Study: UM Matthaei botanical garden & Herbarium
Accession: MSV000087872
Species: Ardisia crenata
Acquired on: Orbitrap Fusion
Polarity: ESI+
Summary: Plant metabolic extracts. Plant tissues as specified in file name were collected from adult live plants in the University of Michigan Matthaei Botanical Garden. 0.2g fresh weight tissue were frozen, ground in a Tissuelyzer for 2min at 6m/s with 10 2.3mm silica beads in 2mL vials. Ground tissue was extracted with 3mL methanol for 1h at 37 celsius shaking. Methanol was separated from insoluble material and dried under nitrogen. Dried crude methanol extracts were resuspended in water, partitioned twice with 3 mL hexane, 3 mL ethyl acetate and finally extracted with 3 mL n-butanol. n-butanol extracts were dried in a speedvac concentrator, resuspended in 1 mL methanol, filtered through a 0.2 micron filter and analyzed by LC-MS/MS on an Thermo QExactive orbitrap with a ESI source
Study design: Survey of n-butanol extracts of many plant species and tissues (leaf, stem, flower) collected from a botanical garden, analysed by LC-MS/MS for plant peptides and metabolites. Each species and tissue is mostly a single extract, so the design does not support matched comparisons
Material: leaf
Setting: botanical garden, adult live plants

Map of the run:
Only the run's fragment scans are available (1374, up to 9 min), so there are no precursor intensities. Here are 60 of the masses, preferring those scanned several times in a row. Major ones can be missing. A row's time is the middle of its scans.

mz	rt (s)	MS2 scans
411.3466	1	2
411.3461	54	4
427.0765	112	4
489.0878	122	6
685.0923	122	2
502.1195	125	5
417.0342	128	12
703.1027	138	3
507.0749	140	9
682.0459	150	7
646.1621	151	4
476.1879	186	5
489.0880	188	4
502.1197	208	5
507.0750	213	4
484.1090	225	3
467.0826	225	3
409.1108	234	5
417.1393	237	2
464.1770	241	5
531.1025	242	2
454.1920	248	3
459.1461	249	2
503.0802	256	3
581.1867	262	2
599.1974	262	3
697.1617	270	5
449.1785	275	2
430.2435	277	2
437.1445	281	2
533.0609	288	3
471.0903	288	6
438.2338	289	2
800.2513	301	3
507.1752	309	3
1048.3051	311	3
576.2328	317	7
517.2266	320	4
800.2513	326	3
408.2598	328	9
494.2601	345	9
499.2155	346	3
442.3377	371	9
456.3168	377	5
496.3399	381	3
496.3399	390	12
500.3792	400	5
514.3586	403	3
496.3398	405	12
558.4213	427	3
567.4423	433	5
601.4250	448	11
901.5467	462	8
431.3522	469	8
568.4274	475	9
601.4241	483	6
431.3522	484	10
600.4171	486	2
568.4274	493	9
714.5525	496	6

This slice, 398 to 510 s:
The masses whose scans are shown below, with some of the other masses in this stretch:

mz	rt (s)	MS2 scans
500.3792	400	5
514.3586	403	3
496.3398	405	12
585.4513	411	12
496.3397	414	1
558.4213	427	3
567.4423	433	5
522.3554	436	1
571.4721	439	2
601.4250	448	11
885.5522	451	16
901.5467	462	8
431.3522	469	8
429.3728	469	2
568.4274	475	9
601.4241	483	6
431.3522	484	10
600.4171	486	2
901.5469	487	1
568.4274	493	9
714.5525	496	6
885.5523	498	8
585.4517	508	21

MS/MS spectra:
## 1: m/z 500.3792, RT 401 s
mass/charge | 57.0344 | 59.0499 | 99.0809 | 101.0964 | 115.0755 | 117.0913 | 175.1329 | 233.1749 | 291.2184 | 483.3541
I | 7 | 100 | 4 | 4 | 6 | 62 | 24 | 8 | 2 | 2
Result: Likely PPG (8), CC(O)COC(C)COC(C)COC(C)COC(C)COC(C)COC(C)COC(C)CO (C24H50O9, [M+NH4]+). (p = 0.72). Class: Organooxygen compounds.
Ranked candidates for C24H50O9 [M+NH4]+: 0.72 PPG (8), CC(O)COC(C)COC(C)COC(C)COC(C)COC(C)COC(C)COC(C)CO | 0.06 CC(O)COC(C)COC(C)COC(C)COCC(C)OCC(C)OCC(C)OCC(C)O | 0.22 something else

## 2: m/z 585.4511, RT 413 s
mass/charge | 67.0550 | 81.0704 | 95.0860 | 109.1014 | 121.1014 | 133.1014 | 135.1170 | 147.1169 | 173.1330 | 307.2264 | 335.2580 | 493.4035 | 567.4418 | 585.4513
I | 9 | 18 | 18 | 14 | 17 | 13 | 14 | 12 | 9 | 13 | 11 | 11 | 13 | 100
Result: Ion formula probably C37H61O5+.

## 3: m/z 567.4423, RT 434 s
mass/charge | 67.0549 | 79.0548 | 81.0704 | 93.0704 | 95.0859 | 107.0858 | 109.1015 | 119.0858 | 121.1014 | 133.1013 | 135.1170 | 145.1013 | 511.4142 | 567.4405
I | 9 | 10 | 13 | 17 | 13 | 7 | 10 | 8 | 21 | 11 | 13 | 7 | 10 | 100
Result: Ion formula probably C37H59O4+.

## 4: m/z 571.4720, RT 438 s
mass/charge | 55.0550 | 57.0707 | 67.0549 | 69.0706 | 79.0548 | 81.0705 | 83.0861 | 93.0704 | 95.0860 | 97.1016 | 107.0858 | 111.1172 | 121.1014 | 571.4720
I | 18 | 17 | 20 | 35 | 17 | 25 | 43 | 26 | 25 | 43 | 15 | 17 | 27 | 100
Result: Ion formula probably C37H63O4+.

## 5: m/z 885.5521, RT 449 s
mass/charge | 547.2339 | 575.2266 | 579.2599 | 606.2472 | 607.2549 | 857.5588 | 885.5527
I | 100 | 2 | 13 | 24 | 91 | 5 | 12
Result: [M+H]+ of C55H72N4O6; a weak lead is Pheophytin-b, C=Cc1c(C)c2cc3nc(c4c5[nH]c(cc6nc(cc1[nH]2)C(C=O)=C6CC)c(C)c5C(=O)C4C(=O)OC)C(CCC(=O)OCC=C(C)CCCC(C)CCCC(C)CCCC(C)C)C3C or something close to it. (p = 0.67) Class: Tetrapyrroles and derivatives.

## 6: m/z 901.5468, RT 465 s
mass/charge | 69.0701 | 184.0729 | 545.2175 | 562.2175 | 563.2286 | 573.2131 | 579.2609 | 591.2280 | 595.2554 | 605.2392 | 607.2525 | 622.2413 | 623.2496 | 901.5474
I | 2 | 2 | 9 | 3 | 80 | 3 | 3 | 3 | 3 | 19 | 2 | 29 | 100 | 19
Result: [M+H]+ of C55H72N4O7; a weak lead is C=CC1=C(C)C2=NC1=CC1=NC(=C(CC)C1=CO)C=c1[nH]c3c(c1C)C(=O)C(O)(C(=O)OC)C=3C1=NC(=C2)C(C)C1CCC(=O)OCC=C(C)CCCC(C)CCCC(C)CCCC(C)C or something close to it. (p = 0.51)

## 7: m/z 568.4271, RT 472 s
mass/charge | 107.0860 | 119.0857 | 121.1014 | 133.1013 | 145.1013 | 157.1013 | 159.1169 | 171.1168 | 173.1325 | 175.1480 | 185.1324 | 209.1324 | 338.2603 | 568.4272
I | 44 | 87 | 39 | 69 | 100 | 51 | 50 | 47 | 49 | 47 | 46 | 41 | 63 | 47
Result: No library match. Formula candidates: C36H59NO2P+ 0.12. Fragments with one fitting formula: 159.1169 C12H15+, 157.1013 C12H13+, 145.1013 C11H13+, 133.1013 C10H13+, 119.0857 C9H11+.

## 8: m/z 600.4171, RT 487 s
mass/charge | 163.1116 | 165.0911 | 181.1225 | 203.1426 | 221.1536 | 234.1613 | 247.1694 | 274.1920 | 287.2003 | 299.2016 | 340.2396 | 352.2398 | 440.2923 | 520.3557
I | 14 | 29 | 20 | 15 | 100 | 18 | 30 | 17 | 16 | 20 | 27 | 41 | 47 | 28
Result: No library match. Formula candidates: C36H59NO4P+ 0.21.

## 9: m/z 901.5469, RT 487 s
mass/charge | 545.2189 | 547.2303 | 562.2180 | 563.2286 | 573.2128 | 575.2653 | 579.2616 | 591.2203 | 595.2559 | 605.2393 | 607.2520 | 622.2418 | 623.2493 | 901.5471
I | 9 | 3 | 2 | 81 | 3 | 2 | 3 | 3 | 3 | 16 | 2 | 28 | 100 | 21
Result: [M+H]+ of C55H72N4O7; a weak lead is C=CC1=C(C)C2=NC1=CC1=NC(=C(CC)C1=CO)C=c1[nH]c3c(c1C)C(=O)C(O)(C(=O)OC)C=3C1=NC(=C2)C(C)C1CCC(=O)OCC=C(C)CCCC(C)CCCC(C)CCCC(C)C or something close to it. (p = 0.51)

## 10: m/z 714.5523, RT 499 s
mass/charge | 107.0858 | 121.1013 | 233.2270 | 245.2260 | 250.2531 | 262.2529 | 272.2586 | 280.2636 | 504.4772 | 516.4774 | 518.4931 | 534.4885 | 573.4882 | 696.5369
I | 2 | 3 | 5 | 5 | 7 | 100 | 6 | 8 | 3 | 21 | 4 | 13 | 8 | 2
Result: A weak lead: HexCer 34:2;O3, C40H75NO9, [M+H]+. (p = 0.63)

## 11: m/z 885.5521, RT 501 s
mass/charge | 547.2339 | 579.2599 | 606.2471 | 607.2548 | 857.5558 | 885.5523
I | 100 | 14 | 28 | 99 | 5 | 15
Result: [M+H]+ of C55H72N4O6; a weak lead is Pheophytin-b, C=Cc1c(C)c2cc3nc(c4c5[nH]c(cc6nc(cc1[nH]2)C(C=O)=C6CC)c(C)c5C(=O)C4C(=O)OC)C(CCC(=O)OCC=C(C)CCCC(C)CCCC(C)CCCC(C)C)C3C or something close to it. (p = 0.67) Class: Tetrapyrroles and derivatives.

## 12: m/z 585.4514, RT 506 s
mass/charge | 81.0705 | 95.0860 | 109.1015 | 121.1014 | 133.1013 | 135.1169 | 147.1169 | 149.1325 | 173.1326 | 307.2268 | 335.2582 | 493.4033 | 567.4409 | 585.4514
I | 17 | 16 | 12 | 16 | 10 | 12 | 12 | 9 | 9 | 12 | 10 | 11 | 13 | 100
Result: Ion formula probably C37H61O5+.

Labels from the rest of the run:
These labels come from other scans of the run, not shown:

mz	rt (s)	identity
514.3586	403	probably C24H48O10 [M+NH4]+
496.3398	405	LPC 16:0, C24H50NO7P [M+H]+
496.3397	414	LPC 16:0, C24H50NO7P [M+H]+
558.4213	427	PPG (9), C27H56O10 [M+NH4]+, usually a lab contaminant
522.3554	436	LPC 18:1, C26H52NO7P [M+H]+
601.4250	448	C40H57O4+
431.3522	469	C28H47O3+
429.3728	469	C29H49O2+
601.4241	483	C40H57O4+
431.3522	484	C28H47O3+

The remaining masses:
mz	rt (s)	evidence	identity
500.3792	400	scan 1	likely PPG (8), C24H50O9 [M+NH4]+, usually a lab contaminant
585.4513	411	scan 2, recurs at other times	tentatively C37H61O5+ (perhaps background, or a peak's tail)
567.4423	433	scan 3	tentatively C37H59O4+
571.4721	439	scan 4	tentatively C37H63O4+
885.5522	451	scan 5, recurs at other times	tentatively Pheophytin-b or an isomer, C55H72N4O6 [M+H]+ (perhaps background, or a peak's tail)
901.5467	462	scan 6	tentatively C=CC1=C(C)C2=NC1=CC1=NC(=C(CC)C1=CO)C=c1[nH]c3c(c1C)C(=O)C(O)(C(=O)OC)C=3C1=NC(=C2)C(C)C1CCC(=O)OCC=C(C)CCCC(C)CCCC(C)CCCC(C)C or an isomer, C55H72N4O7 [M+H]+
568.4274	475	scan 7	unassigned
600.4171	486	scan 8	unassigned
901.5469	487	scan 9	tentatively C=CC1=C(C)C2=NC1=CC1=NC(=C(CC)C1=CO)C=c1[nH]c3c(c1C)C(=O)C(O)(C(=O)OC)C=3C1=NC(=C2)C(C)C1CCC(=O)OCC=C(C)CCCC(C)CCCC(C)CCCC(C)C or an isomer, C55H72N4O7 [M+H]+
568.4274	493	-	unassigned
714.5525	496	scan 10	tentatively HexCer 34:2;O3, C40H75NO9 [M+H]+
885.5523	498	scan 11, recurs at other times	tentatively Pheophytin-b or an isomer, C55H72N4O6 [M+H]+ (perhaps background, or a peak's tail)
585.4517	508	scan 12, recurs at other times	tentatively C37H61O5+ (perhaps background, or a peak's tail)